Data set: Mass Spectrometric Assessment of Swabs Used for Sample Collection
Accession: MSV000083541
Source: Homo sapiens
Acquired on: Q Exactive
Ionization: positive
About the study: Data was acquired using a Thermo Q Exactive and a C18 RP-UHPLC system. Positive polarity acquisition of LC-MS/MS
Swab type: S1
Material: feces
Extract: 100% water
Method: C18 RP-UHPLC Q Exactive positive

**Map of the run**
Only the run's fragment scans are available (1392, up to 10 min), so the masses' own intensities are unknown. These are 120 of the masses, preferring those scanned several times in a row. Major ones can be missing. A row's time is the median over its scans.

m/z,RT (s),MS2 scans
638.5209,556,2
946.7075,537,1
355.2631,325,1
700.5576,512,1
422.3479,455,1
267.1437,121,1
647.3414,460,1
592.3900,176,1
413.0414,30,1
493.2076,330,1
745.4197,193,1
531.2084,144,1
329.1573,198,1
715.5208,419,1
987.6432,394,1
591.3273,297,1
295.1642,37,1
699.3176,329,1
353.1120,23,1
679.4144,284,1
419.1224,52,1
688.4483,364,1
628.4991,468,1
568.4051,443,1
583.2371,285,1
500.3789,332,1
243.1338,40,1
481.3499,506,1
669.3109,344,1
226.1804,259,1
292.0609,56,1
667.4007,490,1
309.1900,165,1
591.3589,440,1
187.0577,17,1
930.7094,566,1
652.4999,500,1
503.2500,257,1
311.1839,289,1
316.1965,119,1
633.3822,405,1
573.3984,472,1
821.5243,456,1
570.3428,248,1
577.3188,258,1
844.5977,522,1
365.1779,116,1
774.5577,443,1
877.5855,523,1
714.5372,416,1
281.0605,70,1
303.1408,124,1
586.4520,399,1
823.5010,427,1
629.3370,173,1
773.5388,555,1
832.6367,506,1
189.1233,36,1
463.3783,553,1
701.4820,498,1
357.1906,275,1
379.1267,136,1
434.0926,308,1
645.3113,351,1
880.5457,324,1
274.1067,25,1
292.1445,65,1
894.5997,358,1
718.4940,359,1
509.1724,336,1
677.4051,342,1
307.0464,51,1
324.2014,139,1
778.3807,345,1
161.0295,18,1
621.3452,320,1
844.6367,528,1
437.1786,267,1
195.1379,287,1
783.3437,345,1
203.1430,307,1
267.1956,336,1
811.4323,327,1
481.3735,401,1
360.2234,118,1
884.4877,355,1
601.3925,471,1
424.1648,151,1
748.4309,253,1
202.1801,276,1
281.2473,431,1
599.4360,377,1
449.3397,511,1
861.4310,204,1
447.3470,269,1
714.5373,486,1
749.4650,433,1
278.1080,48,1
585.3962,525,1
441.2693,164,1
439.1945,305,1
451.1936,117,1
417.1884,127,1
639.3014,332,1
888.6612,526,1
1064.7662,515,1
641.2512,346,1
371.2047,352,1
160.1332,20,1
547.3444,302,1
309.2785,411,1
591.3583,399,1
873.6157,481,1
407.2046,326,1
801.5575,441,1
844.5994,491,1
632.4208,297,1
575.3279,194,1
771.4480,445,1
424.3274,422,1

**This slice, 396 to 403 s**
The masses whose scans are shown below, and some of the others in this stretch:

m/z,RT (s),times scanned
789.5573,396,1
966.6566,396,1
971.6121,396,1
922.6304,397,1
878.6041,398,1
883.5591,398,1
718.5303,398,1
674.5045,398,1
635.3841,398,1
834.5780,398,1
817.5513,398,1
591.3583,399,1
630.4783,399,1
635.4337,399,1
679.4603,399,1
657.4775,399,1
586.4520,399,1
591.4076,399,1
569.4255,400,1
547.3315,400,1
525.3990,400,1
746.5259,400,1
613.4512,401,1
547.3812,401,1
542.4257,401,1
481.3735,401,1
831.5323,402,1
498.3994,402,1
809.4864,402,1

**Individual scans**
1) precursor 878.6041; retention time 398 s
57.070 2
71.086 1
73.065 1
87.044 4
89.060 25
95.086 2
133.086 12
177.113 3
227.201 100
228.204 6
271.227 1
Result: [M+NH4]+ of C42H84O17; probably CCCCCCCCCCCC(=O)OCCOCCOCCOCCOCCOCCOCCOCCOCCOCCOCCOCCOCCOCCOCCO or a near isomer.
Fragment ions:
- 227.201: C14H27O2+
- 89.060: C4H9O2+

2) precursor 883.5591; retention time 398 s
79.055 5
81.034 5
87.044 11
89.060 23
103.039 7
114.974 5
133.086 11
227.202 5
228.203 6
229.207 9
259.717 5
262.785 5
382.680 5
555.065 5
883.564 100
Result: Appears at about the same time as scan 1, and together they fit one molecule, C42H84O17, as [M+NH4]+ there and [M+Na]+ here. Tentatively CCCCCCCCCCCC(=O)OCCOCCOCCOCCOCCOCCOCCOCCOCCOCCOCCOCCOCCOCCOCCO or a related isomer (C42H84O17, [M+Na]+).
Fragment ions:
- 883.564: C42H84NaO17+ precursor
- 227.202: C14H27O2+
- 103.039: C4H7O3+
- 89.060: C4H9O2+
- 87.044: C4H7O2+
- 81.034: C5H5O+
- 79.055: C6H7+

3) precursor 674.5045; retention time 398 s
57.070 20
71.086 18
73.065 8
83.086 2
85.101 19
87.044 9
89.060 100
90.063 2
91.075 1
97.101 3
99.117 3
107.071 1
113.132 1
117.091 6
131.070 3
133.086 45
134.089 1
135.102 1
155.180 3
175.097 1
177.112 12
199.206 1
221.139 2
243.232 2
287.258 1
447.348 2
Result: Tentatively CCCCCCCCCCCOCCOCCOCCOCCOCCOCCOCCOCCOCCOCCOCCO or a related isomer (C33H68O12, [M+NH4]+).
Fragment ions:
- 117.091: C6H13O2+
- 89.060: C4H9O2+
- 87.044: C4H7O2+
- 85.101: C6H13+
- 73.065: C4H9O+
- 71.086: C5H11+
- 57.070: C4H9+

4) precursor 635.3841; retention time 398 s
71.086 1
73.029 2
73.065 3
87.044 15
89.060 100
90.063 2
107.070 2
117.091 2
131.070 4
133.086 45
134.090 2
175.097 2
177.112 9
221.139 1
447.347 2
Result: [M+H]+ of C28H58O15; probably HO-PEG14-OH, OCCOCCOCCOCCOCCOCCOCCOCCOCCOCCOCCOCCOCCOCCO or a near isomer. Class: Organooxygen compounds.
Candidates for C28H58O15 [M+H]+, with the chance of each:
- HO-PEG14-OH, OCCOCCOCCOCCOCCOCCOCCOCCOCCOCCOCCOCCOCCOCCO 42%
- none of these 58%
Fragment ions:
- 89.060: C4H9O2+
- 87.044: C4H7O2+

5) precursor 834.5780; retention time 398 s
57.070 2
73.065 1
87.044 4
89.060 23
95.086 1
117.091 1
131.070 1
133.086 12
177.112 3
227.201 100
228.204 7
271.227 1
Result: [M+NH4]+ of C40H80O16; probably CCCCCCCCCCCC(=O)OCCOCCOCCOCCOCCOCCOCCOCCOCCOCCOCCOCCOCCOCCO or a near isomer.
Fragment ions:
- 227.201: C14H27O2+
- 89.060: C4H9O2+

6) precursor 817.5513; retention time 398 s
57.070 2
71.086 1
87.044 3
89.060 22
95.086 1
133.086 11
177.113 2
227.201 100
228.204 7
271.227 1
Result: Appears at about the same time as scan 5, and together they fit one molecule, C40H80O16, as [M+NH4]+ there and [M+H]+ here. Tentatively CCCCCCCCCCCC(=O)OCCOCCOCCOCCOCCOCCOCCOCCOCCOCCOCCOCCOCCOCCO or a related isomer (C40H80O16, [M+H]+).
Fragment ions:
- 227.201: C14H27O2+
- 89.060: C4H9O2+

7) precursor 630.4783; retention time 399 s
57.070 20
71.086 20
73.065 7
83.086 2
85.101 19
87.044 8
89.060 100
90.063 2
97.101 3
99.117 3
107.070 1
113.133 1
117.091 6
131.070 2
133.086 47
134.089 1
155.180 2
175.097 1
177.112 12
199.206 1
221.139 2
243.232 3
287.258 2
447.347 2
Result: Tentatively CCCCCCCCCCCOCCOCCOCCOCCOCCOCCOCCOCCOCCOCCO or a related isomer (C31H64O11, [M+NH4]+).
Fragment ions:
- 117.091: C6H13O2+
- 89.060: C4H9O2+
- 87.044: C4H7O2+
- 85.101: C6H13+
- 73.065: C4H9O+
- 71.086: C5H11+
- 57.070: C4H9+

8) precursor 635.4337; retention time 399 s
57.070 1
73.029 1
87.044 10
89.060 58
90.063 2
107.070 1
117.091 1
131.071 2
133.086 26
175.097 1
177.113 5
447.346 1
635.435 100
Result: Elutes with scan 7, and together they fit one molecule, C31H64O11, as [M+NH4]+ there and [M+Na]+ here. So this ion is probably C31H64NaO11+.
Fragment ions:
- 635.435: C31H64NaO11+ precursor
- 89.060: C4H9O2+
- 87.044: C4H7O2+

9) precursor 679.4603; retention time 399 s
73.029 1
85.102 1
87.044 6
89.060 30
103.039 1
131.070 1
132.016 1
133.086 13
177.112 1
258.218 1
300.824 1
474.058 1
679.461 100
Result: Appears at about the same time as scan 3, and the two masses fit one molecule, C33H68O12, as [M+NH4]+ there and [M+Na]+ here. Tentatively CCCCCCCCCCCOCCOCCOCCOCCOCCOCCOCCOCCOCCOCCOCCO or a related isomer (C33H68O12, [M+Na]+). This ion alone may not settle the call.
Fragment ions:
- 679.461: C33H68NaO12+ precursor
- 131.070: C6H11O3+
- 89.060: C4H9O2+
- 87.044: C4H7O2+
- 73.029: C3H5O2+

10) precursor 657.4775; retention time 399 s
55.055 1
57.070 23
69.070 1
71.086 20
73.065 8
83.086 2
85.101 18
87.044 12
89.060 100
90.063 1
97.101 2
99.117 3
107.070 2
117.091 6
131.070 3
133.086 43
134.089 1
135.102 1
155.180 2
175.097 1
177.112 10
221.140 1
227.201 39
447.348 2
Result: Elutes with scan 3, and together they fit one molecule, C33H68O12, as [M+NH4]+ there and [M+H]+ here. Tentatively CCCCCCCCCCCOCCOCCOCCOCCOCCOCCOCCOCCOCCOCCOCCO or a related isomer (C33H68O12, [M+H]+).
Fragment ions:
- 227.201: C14H27O2+
- 117.091: C6H13O2+
- 89.060: C4H9O2+
- 87.044: C4H7O2+
- 85.101: C6H13+
- 73.065: C4H9O+
- 71.086: C5H11+
- 57.070: C4H9+

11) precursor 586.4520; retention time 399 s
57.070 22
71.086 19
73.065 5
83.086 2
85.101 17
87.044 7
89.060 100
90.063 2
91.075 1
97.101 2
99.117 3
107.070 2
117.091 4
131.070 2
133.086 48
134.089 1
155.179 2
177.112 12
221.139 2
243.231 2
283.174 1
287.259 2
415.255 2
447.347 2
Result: Tentatively CCCCCCCCCCCOCCOCCOCCOCCOCCOCCOCCOCCOCCO or a related isomer (C29H60O10, [M+NH4]+).
Fragment ions:
- 117.091: C6H13O2+
- 89.060: C4H9O2+
- 87.044: C4H7O2+
- 85.101: C6H13+
- 73.065: C4H9O+
- 71.086: C5H11+
- 57.070: C4H9+

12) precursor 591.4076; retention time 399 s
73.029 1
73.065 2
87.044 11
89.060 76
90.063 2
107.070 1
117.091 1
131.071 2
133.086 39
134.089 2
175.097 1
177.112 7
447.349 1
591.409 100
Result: Comes out with scan 11, and the two masses fit one molecule, C29H60O10, as [M+NH4]+ there and [M+Na]+ here. The ion is then C29H60NaO10+.
Fragment ions:
- 591.409: C29H60NaO10+ precursor
- 89.060: C4H9O2+
- 87.044: C4H7O2+

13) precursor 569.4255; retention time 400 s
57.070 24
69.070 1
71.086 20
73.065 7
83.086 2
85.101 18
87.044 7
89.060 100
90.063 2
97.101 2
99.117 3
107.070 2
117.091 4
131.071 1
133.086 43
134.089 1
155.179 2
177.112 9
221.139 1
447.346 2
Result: Elutes with scan 11, and together they fit one molecule, C29H60O10, as [M+NH4]+ there and [M+H]+ here. Tentatively CCCCCCCCCCCOCCOCCOCCOCCOCCOCCOCCOCCOCCO or a related isomer (C29H60O10, [M+H]+). Class: Organooxygen compounds.
Fragment ions:
- 117.091: C6H13O2+
- 89.060: C4H9O2+
- 87.044: C4H7O2+
- 85.101: C6H13+
- 73.065: C4H9O+
- 71.086: C5H11+
- 57.070: C4H9+

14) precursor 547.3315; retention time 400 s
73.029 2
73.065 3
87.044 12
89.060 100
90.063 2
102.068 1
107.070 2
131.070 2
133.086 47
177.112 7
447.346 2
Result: [M+H]+ of C24H50O13; probably dodecaethylene glycol, OCCOCCOCCOCCOCCOCCOCCOCCOCCOCCOCCOCCO or a near isomer.
Candidates for C24H50O13 [M+H]+, with the chance of each:
- dodecaethylene glycol, OCCOCCOCCOCCOCCOCCOCCOCCOCCOCCOCCOCCO 42%
- none of these 58%
Fragment ions:
- 89.060: C4H9O2+
- 87.044: C4H7O2+

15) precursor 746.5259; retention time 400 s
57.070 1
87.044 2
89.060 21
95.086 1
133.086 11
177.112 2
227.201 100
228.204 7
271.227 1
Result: [M+NH4]+ of C36H72O14; probably CCCCCCCCCCCC(=O)OCCOCCOCCOCCOCCOCCOCCOCCOCCOCCOCCOCCO or a near isomer.
Fragment ions:
- 227.201: C14H27O2+
- 89.060: C4H9O2+

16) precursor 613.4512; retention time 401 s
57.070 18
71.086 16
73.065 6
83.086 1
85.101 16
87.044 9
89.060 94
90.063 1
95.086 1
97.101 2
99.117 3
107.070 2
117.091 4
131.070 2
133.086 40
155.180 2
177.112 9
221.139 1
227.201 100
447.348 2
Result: Elutes with scan 7, and the two masses fit one molecule, C31H64O11, as [M+NH4]+ there and [M+H]+ here. Tentatively CCCCCCCCCCCOCCOCCOCCOCCOCCOCCOCCOCCOCCOCCO or a related isomer (C31H64O11, [M+H]+).
Fragment ions:
- 227.201: C14H27O2+
- 117.091: C6H13O2+
- 89.060: C4H9O2+
- 87.044: C4H7O2+
- 85.101: C6H13+
- 73.065: C4H9O+
- 71.086: C5H11+
- 57.070: C4H9+

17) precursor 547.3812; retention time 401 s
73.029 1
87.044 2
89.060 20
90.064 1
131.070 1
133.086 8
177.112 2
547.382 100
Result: Tentatively CCCCCCCCCCCOCCOCCOCCOCCOCCOCCOCCOCCO or a related isomer (C27H56O9, [M+Na]+). Class: Organooxygen compounds. This ion alone may not settle the call.
Fragment ions:
- 547.382: C27H56NaO9+ precursor
- 89.060: C4H9O2+
- 87.044: C4H7O2+

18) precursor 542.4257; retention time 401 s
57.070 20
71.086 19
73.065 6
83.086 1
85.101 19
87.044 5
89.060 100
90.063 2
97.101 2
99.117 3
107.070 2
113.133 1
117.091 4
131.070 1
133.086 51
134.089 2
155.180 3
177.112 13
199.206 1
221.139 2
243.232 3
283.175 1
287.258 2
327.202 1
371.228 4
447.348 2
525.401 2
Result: Comes out with scan 17, and the two masses fit one molecule, C27H56O9, as [M+Na]+ there and [M+NH4]+ here. Tentatively CCCCCCCCCCCOCCOCCOCCOCCOCCOCCOCCOCCO or a related isomer (C27H56O9, [M+NH4]+).
Fragment ions:
- 371.228: C16H35O9+ (loss of C11H25N)
- 117.091: C6H13O2+
- 89.060: C4H9O2+
- 87.044: C4H7O2+
- 85.101: C6H13+
- 73.065: C4H9O+
- 71.086: C5H11+
- 57.070: C4H9+

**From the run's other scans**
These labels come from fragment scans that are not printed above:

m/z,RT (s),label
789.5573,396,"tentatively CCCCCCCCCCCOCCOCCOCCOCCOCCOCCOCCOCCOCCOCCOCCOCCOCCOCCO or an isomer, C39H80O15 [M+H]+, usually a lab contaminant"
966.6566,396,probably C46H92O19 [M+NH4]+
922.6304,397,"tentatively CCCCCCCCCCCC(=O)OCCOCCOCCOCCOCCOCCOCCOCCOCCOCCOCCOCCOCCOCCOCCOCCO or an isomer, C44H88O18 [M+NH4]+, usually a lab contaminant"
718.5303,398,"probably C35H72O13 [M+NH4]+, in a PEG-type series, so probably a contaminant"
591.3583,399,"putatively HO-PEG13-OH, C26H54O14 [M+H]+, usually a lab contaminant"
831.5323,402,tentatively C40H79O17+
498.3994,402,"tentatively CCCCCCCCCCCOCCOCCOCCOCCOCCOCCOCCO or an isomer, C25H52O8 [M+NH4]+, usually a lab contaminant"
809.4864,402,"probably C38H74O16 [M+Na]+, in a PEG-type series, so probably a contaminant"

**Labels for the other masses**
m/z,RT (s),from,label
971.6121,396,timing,probably [M+Na]+ of the molecule that gives 966.6566 (C46H92O19)
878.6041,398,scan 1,"likely CCCCCCCCCCCC(=O)OCCOCCOCCOCCOCCOCCOCCOCCOCCOCCOCCOCCOCCOCCOCCO or an isomer, C42H84O17 [M+NH4]+, usually a lab contaminant"
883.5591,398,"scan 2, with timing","probably [M+Na]+ of the molecule that gives 878.6041 (C42H84O17), usually a lab contaminant"
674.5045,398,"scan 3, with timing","probably [M+NH4]+ of the molecule that gives 657.4775 (C33H68O12), usually a lab contaminant"
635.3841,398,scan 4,"likely HO-PEG14-OH or an isomer, C28H58O15 [M+H]+, usually a lab contaminant"
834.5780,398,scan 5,"likely CCCCCCCCCCCC(=O)OCCOCCOCCOCCOCCOCCOCCOCCOCCOCCOCCOCCOCCOCCO or an isomer, C40H80O16 [M+NH4]+, usually a lab contaminant"
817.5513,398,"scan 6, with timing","probably [M+H]+ of the molecule that gives 834.5780 (C40H80O16), usually a lab contaminant"
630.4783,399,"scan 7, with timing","probably [M+NH4]+ of the molecule that gives 613.4512 (tentatively CCCCCCCCCCCOCCOCCOCCOCCOCCOCCOCCOCCOCCOCCO or an isomer), usually a lab contaminant"
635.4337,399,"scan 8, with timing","probably [M+Na]+ of the molecule that gives 613.4512 (tentatively CCCCCCCCCCCOCCOCCOCCOCCOCCOCCOCCOCCOCCOCCO or an isomer), usually a lab contaminant"
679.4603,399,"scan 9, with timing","probably [M+Na]+ of the molecule that gives 657.4775 (C33H68O12), usually a lab contaminant"
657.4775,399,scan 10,"tentatively CCCCCCCCCCCOCCOCCOCCOCCOCCOCCOCCOCCOCCOCCOCCO or an isomer, C33H68O12 [M+H]+, usually a lab contaminant"
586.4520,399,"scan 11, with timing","probably [M+NH4]+ of the molecule that gives 569.4255 (tentatively CCCCCCCCCCCOCCOCCOCCOCCOCCOCCOCCOCCOCCO or an isomer), usually a lab contaminant"
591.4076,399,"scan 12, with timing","probably [M+Na]+ of the molecule that gives 569.4255 (tentatively CCCCCCCCCCCOCCOCCOCCOCCOCCOCCOCCOCCOCCO or an isomer), usually a lab contaminant"
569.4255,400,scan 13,"tentatively CCCCCCCCCCCOCCOCCOCCOCCOCCOCCOCCOCCOCCO or an isomer, C29H60O10 [M+H]+, usually a lab contaminant"
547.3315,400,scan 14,"likely dodecaethylene glycol or an isomer, C24H50O13 [M+H]+, usually a lab contaminant"
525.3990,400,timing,"probably [M+H]+ of the molecule that gives 542.4257 (tentatively CCCCCCCCCCCOCCOCCOCCOCCOCCOCCOCCOCCO or an isomer), usually a lab contaminant"
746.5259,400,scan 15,"likely CCCCCCCCCCCC(=O)OCCOCCOCCOCCOCCOCCOCCOCCOCCOCCOCCOCCO or an isomer, C36H72O14 [M+NH4]+, usually a lab contaminant"
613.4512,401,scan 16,"tentatively CCCCCCCCCCCOCCOCCOCCOCCOCCOCCOCCOCCOCCOCCO or an isomer, C31H64O11 [M+H]+, usually a lab contaminant"
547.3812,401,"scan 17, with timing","probably [M+Na]+ of the molecule that gives 542.4257 (tentatively CCCCCCCCCCCOCCOCCOCCOCCOCCOCCOCCOCCO or an isomer), usually a lab contaminant"
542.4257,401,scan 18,"tentatively CCCCCCCCCCCOCCOCCOCCOCCOCCOCCOCCOCCO or an isomer, C27H56O9 [M+NH4]+, usually a lab contaminant"
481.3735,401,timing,"probably [M+H]+ of the molecule that gives 498.3994 (tentatively CCCCCCCCCCCOCCOCCOCCOCCOCCOCCOCCO or an isomer), usually a lab contaminant"

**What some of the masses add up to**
- At 396 s, 2 masses probably come from one molecule, C46H92O19: 966.6566 [M+NH4]+ and 971.6121 [M+Na]+.
- At 398 s, 2 masses probably come from one molecule, likely CCCCCCCCCCCC(=O)OCCOCCOCCOCCOCCOCCOCCOCCOCCOCCOCCOCCOCCOCCOCCO or an isomer (C42H84O17), usually a lab contaminant: 878.6041 [M+NH4]+ and 883.5591 [M+Na]+.
- At 398 s, 2 masses probably come from one molecule, likely CCCCCCCCCCCC(=O)OCCOCCOCCOCCOCCOCCOCCOCCOCCOCCOCCOCCOCCOCCO or an isomer (C40H80O16), usually a lab contaminant: 834.5780 [M+NH4]+ and 817.5513 [M+H]+.
- At 399 s, 3 masses probably come from one molecule, tentatively CCCCCCCCCCCOCCOCCOCCOCCOCCOCCOCCOCCOCCOCCOCCO or an isomer (C33H68O12), usually a lab contaminant: 657.4775 [M+H]+, 679.4603 [M+Na]+ and 674.5045 [M+NH4]+.
- At 400 s, 3 masses probably come from one molecule, tentatively CCCCCCCCCCCOCCOCCOCCOCCOCCOCCOCCOCCOCCO or an isomer (C29H60O10), usually a lab contaminant: 569.4255 [M+H]+, 591.4076 [M+Na]+ and 586.4520 [M+NH4]+.
- At 401 s, 3 masses probably come from one molecule, tentatively CCCCCCCCCCCOCCOCCOCCOCCOCCOCCOCCOCCOCCOCCO or an isomer (C31H64O11), usually a lab contaminant: 613.4512 [M+H]+, 635.4337 [M+Na]+ and 630.4783 [M+NH4]+.
- At 401 s, 3 masses probably come from one molecule, tentatively CCCCCCCCCCCOCCOCCOCCOCCOCCOCCOCCOCCO or an isomer (C27H56O9), usually a lab contaminant: 542.4257 [M+NH4]+, 525.3990 [M+H]+ and 547.3812 [M+Na]+.
- At 402 s, 2 masses probably come from one molecule, tentatively CCCCCCCCCCCOCCOCCOCCOCCOCCOCCOCCO or an isomer (C25H52O8), usually a lab contaminant: 498.3994 [M+NH4]+ and 481.3735 [M+H]+.